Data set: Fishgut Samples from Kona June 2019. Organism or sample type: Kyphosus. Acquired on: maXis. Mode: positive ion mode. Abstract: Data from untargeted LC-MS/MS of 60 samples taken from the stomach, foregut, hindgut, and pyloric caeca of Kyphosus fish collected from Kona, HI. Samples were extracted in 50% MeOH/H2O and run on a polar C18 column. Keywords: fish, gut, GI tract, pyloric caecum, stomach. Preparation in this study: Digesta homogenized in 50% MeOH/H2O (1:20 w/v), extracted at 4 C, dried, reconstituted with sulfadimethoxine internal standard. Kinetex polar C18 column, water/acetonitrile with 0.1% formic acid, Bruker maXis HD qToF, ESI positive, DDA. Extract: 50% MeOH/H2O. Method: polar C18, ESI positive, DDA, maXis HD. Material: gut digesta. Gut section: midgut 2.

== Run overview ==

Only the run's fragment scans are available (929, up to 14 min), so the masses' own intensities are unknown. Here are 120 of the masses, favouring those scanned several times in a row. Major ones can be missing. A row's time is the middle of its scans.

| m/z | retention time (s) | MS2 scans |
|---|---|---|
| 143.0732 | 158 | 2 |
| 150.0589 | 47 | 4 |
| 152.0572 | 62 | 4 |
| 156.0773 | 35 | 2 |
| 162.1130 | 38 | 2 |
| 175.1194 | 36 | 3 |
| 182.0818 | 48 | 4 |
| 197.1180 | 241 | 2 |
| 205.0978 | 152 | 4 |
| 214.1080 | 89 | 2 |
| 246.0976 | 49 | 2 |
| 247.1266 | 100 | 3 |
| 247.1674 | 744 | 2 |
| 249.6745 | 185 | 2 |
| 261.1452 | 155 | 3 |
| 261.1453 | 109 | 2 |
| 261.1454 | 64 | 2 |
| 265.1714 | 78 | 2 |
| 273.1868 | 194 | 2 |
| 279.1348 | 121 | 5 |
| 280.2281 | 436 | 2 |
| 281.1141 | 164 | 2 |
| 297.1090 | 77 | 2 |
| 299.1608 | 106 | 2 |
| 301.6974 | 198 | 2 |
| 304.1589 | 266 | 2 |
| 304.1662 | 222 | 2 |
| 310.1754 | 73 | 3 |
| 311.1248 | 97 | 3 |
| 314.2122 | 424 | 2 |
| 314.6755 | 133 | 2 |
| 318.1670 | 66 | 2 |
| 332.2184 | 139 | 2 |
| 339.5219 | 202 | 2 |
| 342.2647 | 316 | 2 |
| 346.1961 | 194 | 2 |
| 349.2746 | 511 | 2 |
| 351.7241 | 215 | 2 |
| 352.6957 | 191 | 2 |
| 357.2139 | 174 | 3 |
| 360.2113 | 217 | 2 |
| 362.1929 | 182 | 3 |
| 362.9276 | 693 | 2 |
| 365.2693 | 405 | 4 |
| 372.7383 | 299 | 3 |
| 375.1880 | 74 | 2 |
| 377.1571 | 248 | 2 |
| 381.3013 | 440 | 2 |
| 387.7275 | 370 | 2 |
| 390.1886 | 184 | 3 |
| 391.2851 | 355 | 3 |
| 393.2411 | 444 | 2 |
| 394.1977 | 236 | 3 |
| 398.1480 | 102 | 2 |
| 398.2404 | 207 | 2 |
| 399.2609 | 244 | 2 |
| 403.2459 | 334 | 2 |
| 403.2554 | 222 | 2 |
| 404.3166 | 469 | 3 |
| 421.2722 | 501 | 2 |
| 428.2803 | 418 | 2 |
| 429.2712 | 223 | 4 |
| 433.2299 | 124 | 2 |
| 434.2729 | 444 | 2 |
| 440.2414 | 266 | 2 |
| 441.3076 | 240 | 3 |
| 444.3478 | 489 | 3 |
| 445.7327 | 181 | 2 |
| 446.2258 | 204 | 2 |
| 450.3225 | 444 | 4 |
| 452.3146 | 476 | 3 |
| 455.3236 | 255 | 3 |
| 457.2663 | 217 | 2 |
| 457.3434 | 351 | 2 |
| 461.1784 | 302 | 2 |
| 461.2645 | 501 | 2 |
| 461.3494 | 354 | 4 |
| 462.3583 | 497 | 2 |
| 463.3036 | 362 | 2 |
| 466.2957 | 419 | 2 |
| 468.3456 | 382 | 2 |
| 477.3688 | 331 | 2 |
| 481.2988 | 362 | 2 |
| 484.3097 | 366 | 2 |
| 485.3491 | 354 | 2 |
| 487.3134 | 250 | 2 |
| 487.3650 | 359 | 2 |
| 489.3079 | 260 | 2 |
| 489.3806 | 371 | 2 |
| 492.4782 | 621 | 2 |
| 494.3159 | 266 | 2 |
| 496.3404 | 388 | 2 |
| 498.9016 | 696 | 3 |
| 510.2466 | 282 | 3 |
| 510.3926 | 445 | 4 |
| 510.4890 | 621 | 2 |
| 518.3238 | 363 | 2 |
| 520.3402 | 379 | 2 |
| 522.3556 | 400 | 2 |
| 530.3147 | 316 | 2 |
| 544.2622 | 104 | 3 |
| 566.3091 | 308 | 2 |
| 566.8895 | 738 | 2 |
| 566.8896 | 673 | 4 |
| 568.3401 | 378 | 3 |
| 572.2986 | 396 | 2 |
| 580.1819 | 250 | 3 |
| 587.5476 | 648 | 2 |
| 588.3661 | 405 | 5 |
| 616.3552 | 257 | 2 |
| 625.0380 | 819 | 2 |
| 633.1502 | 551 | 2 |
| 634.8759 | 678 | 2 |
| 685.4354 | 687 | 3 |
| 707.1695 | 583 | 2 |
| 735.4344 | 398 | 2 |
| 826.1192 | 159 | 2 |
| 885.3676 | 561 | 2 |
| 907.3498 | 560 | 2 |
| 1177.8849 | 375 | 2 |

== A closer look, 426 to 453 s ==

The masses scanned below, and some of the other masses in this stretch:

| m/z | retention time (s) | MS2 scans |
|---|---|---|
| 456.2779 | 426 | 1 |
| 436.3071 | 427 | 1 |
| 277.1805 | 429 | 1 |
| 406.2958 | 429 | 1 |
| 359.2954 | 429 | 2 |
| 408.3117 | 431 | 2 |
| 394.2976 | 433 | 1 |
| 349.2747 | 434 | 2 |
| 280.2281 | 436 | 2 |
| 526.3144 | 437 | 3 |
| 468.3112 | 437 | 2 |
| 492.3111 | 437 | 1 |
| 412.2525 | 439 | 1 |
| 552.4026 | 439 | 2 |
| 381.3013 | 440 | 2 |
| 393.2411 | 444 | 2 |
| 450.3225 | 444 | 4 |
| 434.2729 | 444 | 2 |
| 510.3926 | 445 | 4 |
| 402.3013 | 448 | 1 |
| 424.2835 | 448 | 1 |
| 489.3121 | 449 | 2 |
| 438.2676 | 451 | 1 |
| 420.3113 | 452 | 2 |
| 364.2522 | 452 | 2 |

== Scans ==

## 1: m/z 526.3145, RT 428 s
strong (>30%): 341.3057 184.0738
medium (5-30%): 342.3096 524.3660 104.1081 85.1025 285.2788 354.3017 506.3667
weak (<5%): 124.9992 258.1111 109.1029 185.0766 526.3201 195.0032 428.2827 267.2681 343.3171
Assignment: [M+H]+ of LPS 18:0, C24H48NO9P. Confidence 0.93.
Peak formulas, by exact mass: 526.3201 C24H49NO9P+ (precursor) | 354.3017 C21H40NO3+ | 341.3057 C21H41O3+ | 285.2788 C18H37O2+ | 184.0738 C5H15NO4P+ | 104.1081 C5H14NO+ | 85.1025 C6H13+

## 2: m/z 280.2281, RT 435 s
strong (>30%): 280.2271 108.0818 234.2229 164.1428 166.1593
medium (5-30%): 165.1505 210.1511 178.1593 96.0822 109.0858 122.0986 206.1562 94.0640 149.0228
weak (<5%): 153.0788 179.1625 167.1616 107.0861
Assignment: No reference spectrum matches. Formula: undetermined. Precursor loses CH2O2 to 234.2229. By mass alone: 166.1593 C11H20N+, 108.0818 C7H10N+, 107.0861 C8H11+.

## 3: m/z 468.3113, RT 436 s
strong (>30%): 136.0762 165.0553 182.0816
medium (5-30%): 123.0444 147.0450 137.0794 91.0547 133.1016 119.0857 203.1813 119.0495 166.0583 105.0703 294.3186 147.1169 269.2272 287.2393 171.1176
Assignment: Lipid FA 20:4 amide of tyrosine (C29H41NO4, [M+H]+), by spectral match. Compound class: N-acyl amide.
Peak formulas, by exact mass: 287.2393 C20H31O+ | 269.2272 C20H29+ | 182.0816 C9H12NO3+ | 171.1176 C13H15+ | 165.0553 C9H9O3+ | 147.1169 C11H15+ | 147.0450 C9H7O2+ | 136.0762 C8H10NO+ | 133.1016 C10H13+ | 123.0444 C7H7O2+ | 119.0857 C9H11+ | 119.0495 C8H7O+ | 105.0703 C8H9+ | 91.0547 C7H7+

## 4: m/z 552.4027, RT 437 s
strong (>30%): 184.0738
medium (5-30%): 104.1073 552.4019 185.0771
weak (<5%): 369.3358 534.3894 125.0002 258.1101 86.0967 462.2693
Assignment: Lipid: LPC 20:0 (C28H58NO7P, [M+H]+).
Peak formulas, by exact mass: 552.4019 C28H59NO7P+ (precursor) | 369.3358 C23H45O3+ | 184.0738 C5H15NO4P+ | 104.1073 C5H14NO+

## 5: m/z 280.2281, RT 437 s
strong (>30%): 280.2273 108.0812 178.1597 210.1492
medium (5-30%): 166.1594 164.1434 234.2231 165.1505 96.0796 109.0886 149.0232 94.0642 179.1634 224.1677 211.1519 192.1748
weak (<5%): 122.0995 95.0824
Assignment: Ion C17H30NO2+, likely [M+H]+ of C17H29NO2; structure open. Confidence 0.79.
Peak formulas, by exact mass: 280.2273 C17H30NO2+ (precursor) | 234.2231 C16H28N+ (loss of CH2O2) | 210.1492 C12H20NO2+ (loss of C5H10) | 192.1748 C13H22N+ (loss of C4H8O2) | 178.1597 C12H20N+ | 166.1594 C11H20N+ | 164.1434 C11H18N+ | 108.0812 C7H10N+

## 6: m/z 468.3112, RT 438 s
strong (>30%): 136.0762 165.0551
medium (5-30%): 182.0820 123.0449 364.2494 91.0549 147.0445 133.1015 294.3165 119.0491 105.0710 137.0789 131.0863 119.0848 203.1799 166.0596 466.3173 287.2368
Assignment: Lipid FA 20:4 amide of tyrosine (C29H41NO4, [M+H]+), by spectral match. Class: N-acyl amide.
Peak formulas, by exact mass: 287.2368 C20H31O+ | 203.1799 C15H23+ | 182.0820 C9H12NO3+ | 165.0551 C9H9O3+ | 147.0445 C9H7O2+ | 136.0762 C8H10NO+ | 133.1015 C10H13+ | 131.0863 C10H11+ | 123.0449 C7H7O2+ | 119.0491 C8H7O+ | 105.0710 C8H9+ | 91.0549 C7H7+

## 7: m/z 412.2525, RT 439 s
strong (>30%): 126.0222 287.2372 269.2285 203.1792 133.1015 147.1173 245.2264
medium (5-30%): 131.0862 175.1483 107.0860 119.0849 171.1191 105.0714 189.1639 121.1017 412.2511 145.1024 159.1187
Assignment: C22H37NO4S, seen as [M+H]+: FA 20:4 amide of taurine. (N-acyl amide).
Peak formulas, by exact mass: 412.2511 C22H38NO4S+ (precursor) | 287.2372 C20H31O+ | 269.2285 C20H29+ | 245.2264 C18H29+ | 203.1792 C15H23+ | 189.1639 C14H21+ | 175.1483 C13H19+ | 147.1173 C11H15+ | 145.1024 C11H13+ | 133.1015 C10H13+ | 131.0862 C10H11+ | 126.0222 C2H8NO3S+ | 121.1017 C9H13+ | 107.0860 C8H11+

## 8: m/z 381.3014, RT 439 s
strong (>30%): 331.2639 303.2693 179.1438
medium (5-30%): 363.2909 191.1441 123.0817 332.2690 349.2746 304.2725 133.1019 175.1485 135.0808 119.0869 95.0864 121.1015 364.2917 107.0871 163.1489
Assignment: Composition C23H41O4+; not identified further. Confidence 1.00.
Peak formulas, by exact mass: 363.2909 C23H39O3+ (loss of H2O) | 349.2746 C22H37O3+ (loss of CH4O) | 331.2639 C22H35O2+ | 303.2693 C21H35O+ (loss of C2H6O3) | 191.1441 C13H19O+ | 179.1438 C12H19O+ | 175.1485 C13H19+ | 163.1489 C12H19+ | 135.0808 C9H11O+ | 133.1019 C10H13+ | 123.0817 C8H11O+ | 121.1015 C9H13+ | 119.0869 C9H11+ | 95.0864 C7H11+

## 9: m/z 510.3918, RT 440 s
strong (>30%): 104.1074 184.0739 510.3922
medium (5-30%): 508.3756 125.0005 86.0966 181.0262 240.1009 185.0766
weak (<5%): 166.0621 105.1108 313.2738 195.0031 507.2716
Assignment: Tentative: LPC O-18:0 (C26H56NO6P, [M+H]+). Branching and the place of the chain on the backbone are not determined. Compound class: ether lysophosphatidylcholine.
Peak formulas, by exact mass: 510.3922 C26H57NO6P+ (precursor) | 240.1009 C8H19NO5P+ | 184.0739 C5H15NO4P+ | 181.0262 C5H10O5P+ | 125.0005 C2H6O4P+ | 104.1074 C5H14NO+

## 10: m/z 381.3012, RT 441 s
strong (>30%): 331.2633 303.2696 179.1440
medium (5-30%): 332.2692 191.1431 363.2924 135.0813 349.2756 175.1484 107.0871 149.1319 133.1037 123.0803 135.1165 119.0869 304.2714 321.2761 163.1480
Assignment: Composition C23H41O4+; not identified further. Confidence 1.00.
Peak formulas, by exact mass: 363.2924 C23H39O3+ (loss of H2O) | 349.2756 C22H37O3+ (loss of CH4O) | 331.2633 C22H35O2+ | 303.2696 C21H35O+ (loss of C2H6O3) | 191.1431 C13H19O+ | 179.1440 C12H19O+ | 175.1484 C13H19+ | 163.1480 C12H19+ | 135.1165 C10H15+ | 135.0813 C9H11O+ | 123.0803 C8H11O+ | 119.0869 C9H11+

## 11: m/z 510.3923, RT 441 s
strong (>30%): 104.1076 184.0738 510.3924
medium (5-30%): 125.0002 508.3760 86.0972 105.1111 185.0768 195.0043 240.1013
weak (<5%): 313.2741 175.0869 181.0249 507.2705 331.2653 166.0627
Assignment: [M+H]+ of C26H56NO6P. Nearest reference: LPC O-18:0; the fit is partial. (ether lysophosphatidylcholine).
Peak formulas, by exact mass: 510.3924 C26H57NO6P+ (precursor) | 240.1013 C8H19NO5P+ | 184.0738 C5H15NO4P+ | 125.0002 C2H6O4P+ | 104.1076 C5H14NO+

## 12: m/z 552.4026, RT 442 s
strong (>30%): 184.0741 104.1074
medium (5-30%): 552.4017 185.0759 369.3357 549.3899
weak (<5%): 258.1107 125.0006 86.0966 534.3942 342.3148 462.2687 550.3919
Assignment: LPC 20:0, C28H58NO7P, [M+H]+; lysophosphatidylcholine by its class-specific fragments.
Peak formulas, by exact mass: 552.4017 C28H59NO7P+ (precursor) | 369.3357 C23H45O3+ | 258.1107 C8H21NO6P+ | 184.0741 C5H15NO4P+ | 125.0006 C2H6O4P+ | 104.1074 C5H14NO+ | 86.0966 C5H12N+

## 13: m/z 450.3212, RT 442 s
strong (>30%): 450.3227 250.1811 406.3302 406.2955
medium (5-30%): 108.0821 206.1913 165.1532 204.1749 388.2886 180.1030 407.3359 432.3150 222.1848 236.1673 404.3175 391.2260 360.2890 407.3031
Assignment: Ion formula probably C26H44NO5+. Confidence 0.86.
Peak formulas, by exact mass: 450.3227 C26H44NO5+ (precursor) | 407.3031 C24H41NO4+• | 406.2955 C24H40NO4+ (loss of C2H4O) | 404.3175 C25H42NO3+ (loss of CH2O2) | 250.1811 C15H24NO2+ | 222.1848 C14H24NO+ | 206.1913 C14H24N+ | 204.1749 C14H22N+ | 180.1030 C10H14NO2+ | 108.0821 C7H10N+

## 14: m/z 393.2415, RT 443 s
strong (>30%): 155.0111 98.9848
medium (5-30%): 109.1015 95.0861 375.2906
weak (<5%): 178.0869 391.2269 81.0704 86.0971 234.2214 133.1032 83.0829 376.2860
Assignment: Composition C19H38O6P+; not identified further. Confidence 0.99. Likely class: Glycerophospholipids.
Peak formulas, by exact mass: 155.0111 C3H8O5P+ | 109.1015 C8H13+ | 98.9848 H4O4P+ | 95.0861 C7H11+ | 81.0704 C6H9+

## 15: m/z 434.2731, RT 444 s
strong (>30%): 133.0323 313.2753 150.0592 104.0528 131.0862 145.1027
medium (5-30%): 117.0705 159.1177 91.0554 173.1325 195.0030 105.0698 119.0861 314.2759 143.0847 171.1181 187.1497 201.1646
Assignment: [M+H]+ of FA 20:5 amide of methionine, C25H39NO3S; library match, given at the level the spectrum supports. Double-bond position and branching are not determined. Belongs to N-acyl amide.
Peak formulas, by exact mass: 201.1646 C15H21+ | 187.1497 C14H19+ | 173.1325 C13H17+ | 171.1181 C13H15+ | 159.1177 C12H15+ | 150.0592 C5H12NO2S+ | 145.1027 C11H13+ | 133.0323 C5H9O2S+ | 131.0862 C10H11+ | 119.0861 C9H11+ | 117.0705 C9H9+ | 105.0698 C8H9+ | 104.0528 C4H10NS+ | 91.0554 C7H7+

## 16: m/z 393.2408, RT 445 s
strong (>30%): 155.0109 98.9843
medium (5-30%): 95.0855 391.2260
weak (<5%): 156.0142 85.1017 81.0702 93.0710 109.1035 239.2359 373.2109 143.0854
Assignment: Composition C19H38O6P+; not identified further. Confidence 0.99. Likely class: Glycerophospholipids.
Peak formulas, by exact mass: 155.0109 C3H8O5P+ | 98.9843 H4O4P+ | 95.0855 C7H11+ | 85.1017 C6H13+ | 81.0702 C6H9+

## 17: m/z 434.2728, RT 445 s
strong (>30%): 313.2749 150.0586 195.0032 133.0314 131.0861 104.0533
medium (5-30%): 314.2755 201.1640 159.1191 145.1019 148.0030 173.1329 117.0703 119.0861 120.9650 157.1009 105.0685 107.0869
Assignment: A weak lead: FA 20:5 amide of methionine, C25H39NO3S, [M+H]+. Confidence 0.68.
Peak formulas, by exact mass: 313.2749 C19H37O3+ | 201.1640 C15H21+ | 173.1329 C13H17+ | 157.1009 C12H13+ | 150.0586 C5H12NO2S+ | 145.1019 C11H13+ | 133.0314 C5H9O2S+ | 131.0861 C10H11+ | 119.0861 C9H11+ | 117.0703 C9H9+ | 104.0533 C4H10NS+

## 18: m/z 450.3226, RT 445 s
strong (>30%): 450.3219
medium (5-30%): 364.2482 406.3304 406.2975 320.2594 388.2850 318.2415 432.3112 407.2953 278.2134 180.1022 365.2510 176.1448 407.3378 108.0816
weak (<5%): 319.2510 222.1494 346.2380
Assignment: Ion formula probably C26H44NO5+. Confidence 0.83.
Peak formulas, by exact mass: 450.3219 C26H44NO5+ (precursor) | 432.3112 C26H42NO4+ (loss of H2O) | 406.2975 C24H40NO4+ (loss of C2H4O) | 388.2850 C24H38NO3+ (loss of C2H6O2) | 364.2482 C21H34NO4+ (loss of C5H10O) | 346.2380 C21H32NO3+ | 320.2594 C20H34NO2+ | 319.2510 C20H33NO2+• | 278.2134 C17H28NO2+ | 222.1494 C13H20NO2+ | 180.1022 C10H14NO2+ | 176.1448 C12H18N+ | 108.0816 C7H10N+

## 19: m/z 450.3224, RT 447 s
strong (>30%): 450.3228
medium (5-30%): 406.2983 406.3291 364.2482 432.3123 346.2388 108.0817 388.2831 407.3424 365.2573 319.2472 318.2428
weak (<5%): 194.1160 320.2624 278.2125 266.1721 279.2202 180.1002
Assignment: Ion formula probably C26H44NO5+. Confidence 0.83.
Peak formulas, by exact mass: 450.3228 C26H44NO5+ (precursor) | 432.3123 C26H42NO4+ (loss of H2O) | 406.2983 C24H40NO4+ (loss of C2H4O) | 365.2573 C21H35NO4+• | 364.2482 C21H34NO4+ (loss of C5H10O) | 346.2388 C21H32NO3+ | 318.2428 C20H32NO2+ | 279.2202 C17H29NO2+• | 278.2125 C17H28NO2+ | 108.0817 C7H10N+

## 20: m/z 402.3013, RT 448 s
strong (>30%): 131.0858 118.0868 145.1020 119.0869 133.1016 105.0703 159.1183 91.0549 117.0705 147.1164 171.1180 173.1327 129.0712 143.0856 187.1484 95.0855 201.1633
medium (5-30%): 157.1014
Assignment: [M+H]+ of FA 20:5 amide of valine, C25H39NO3; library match, given at the level the spectrum supports. (N-acyl amide).
Peak formulas, by exact mass: 187.1484 C14H19+ | 173.1327 C13H17+ | 171.1180 C13H15+ | 159.1183 C12H15+ | 157.1014 C12H13+ | 147.1164 C11H15+ | 145.1020 C11H13+ | 143.0856 C11H11+ | 133.1016 C10H13+ | 131.0858 C10H11+ | 129.0712 C10H9+ | 119.0869 C9H11+ | 118.0868 C5H12NO2+ | 117.0705 C9H9+ | 105.0703 C8H9+ | 95.0855 C7H11+ | 91.0549 C7H7+

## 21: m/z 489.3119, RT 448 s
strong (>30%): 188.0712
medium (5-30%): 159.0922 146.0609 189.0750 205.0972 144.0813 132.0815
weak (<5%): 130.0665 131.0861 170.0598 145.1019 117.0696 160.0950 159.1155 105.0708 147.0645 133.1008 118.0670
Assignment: FA 20:5 amide of tryptophan, C31H40N2O3, [M+H]+ (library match). Compound class: N-acyl amide.
Peak formulas, by exact mass: 205.0972 C11H13N2O2+ | 188.0712 C11H10NO2+ | 170.0598 C11H8NO+ | 159.0922 C10H11N2+ | 146.0609 C9H8NO+ | 145.1019 C11H13+ | 144.0813 C10H10N+ | 133.1008 C10H13+ | 132.0815 C9H10N+ | 131.0861 C10H11+ | 130.0665 C9H8N+ | 117.0696 C9H9+ | 105.0708 C8H9+

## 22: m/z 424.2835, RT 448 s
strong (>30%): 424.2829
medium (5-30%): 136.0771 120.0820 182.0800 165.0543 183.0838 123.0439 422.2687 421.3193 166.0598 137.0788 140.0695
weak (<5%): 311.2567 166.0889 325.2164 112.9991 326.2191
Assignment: Elutes with scan 20, and the two masses fit one molecule, C25H39NO3, as [M+H]+ there and [M+Na]+ here. Likely the lipid FA 16:1 amide of phenylalanine (C25H39NO3, [M+Na]+). Confidence 0.73.
Peak formulas, by exact mass: 424.2829 C25H39NNaO3+ (precursor) | 182.0800 C7H13NNaO3+ | 165.0543 C9H9O3+ | 140.0695 C5H11NNaO2+ | 136.0771 C8H10NO+ | 123.0439 C7H7O2+ | 120.0820 C8H10N+

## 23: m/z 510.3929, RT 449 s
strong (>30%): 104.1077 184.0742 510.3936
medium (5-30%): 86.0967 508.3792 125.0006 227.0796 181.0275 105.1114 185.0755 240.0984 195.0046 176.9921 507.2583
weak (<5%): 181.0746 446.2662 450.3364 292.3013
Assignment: Likely the lipid LPC O-18:0 (C26H56NO6P, [M+H]+). Confidence 0.74.
Peak formulas, by exact mass: 510.3936 C26H57NO6P+ (precursor) | 450.3364 C23H49NO5P+ (loss of C3H8O) | 184.0742 C5H15NO4P+ | 181.0275 C5H10O5P+ | 125.0006 C2H6O4P+ | 104.1077 C5H14NO+ | 86.0967 C5H12N+

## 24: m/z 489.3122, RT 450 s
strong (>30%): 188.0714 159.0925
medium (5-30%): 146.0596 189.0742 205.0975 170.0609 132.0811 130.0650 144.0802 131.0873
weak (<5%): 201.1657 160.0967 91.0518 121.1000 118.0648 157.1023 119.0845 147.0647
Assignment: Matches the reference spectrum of FA 20:5 amide of tryptophan: C31H40N2O3, ion [M+H]+. (N-acyl amide).
Peak formulas, by exact mass: 205.0975 C11H13N2O2+ | 188.0714 C11H10NO2+ | 170.0609 C11H8NO+ | 159.0925 C10H11N2+ | 157.1023 C12H13+ | 146.0596 C9H8NO+ | 132.0811 C9H10N+ | 130.0650 C9H8N+ | 118.0648 C8H8N+

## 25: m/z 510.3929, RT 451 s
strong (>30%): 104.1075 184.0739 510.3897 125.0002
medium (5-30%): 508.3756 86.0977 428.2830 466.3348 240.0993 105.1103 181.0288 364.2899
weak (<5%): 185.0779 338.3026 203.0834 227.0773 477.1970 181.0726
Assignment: Level 3: C26H56NO6P | [M+H]+ | LPC O-18:0 or isomer. Branching and the place of the chain on the backbone are not determined. Compound class: ether lysophosphatidylcholine.
Peak formulas, by exact mass: 510.3897 C26H57NO6P+ (precursor) | 240.0993 C8H19NO5P+ | 184.0739 C5H15NO4P+ | 125.0002 C2H6O4P+ | 104.1075 C5H14NO+

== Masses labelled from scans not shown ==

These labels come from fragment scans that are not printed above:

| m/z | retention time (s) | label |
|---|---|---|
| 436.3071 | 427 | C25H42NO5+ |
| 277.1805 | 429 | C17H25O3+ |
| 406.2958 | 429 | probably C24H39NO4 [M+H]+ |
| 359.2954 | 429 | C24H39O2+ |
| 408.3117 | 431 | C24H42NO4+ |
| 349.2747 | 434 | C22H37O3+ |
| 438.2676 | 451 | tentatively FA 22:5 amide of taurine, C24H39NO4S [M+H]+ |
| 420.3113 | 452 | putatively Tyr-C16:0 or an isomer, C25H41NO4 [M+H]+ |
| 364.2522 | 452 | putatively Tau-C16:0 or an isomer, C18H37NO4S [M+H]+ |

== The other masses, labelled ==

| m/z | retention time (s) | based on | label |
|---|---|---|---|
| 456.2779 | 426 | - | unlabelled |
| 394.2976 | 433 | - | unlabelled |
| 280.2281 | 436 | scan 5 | probably C17H29NO2 [M+H]+ |
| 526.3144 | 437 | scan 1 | LPS 18:0, C24H48NO9P [M+H]+ |
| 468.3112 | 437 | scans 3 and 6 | putatively FA 20:4 amide of tyrosine, C29H41NO4 [M+H]+ |
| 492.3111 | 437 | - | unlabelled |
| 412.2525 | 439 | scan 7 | putatively FA 20:4 amide of taurine, C22H37NO4S [M+H]+ |
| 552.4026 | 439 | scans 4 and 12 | LPC 20:0, C28H58NO7P [M+H]+ |
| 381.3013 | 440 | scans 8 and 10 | C23H41O4+ |
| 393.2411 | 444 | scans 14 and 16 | C19H38O6P+ |
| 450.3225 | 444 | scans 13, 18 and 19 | tentatively C26H44NO5+ |
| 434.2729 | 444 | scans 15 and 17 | putatively FA 20:5 amide of methionine, C25H39NO3S [M+H]+ |
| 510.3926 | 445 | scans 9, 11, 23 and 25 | likely LPC O-18:0, C26H56NO6P [M+H]+ |
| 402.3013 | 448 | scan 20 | putatively FA 20:5 amide of valine, C25H39NO3 [M+H]+ |
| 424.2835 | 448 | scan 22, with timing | probably [M+Na]+ of the molecule that gives 402.3013 (putatively FA 20:5 amide of valine) |
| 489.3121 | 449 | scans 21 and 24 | putatively FA 20:5 amide of tryptophan, C31H40N2O3 [M+H]+ |

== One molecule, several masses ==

- At 448 s, 2 masses probably come from one molecule, putatively FA 20:5 amide of valine (C25H39NO3): 402.3013 [M+H]+ and 424.2835 [M+Na]+.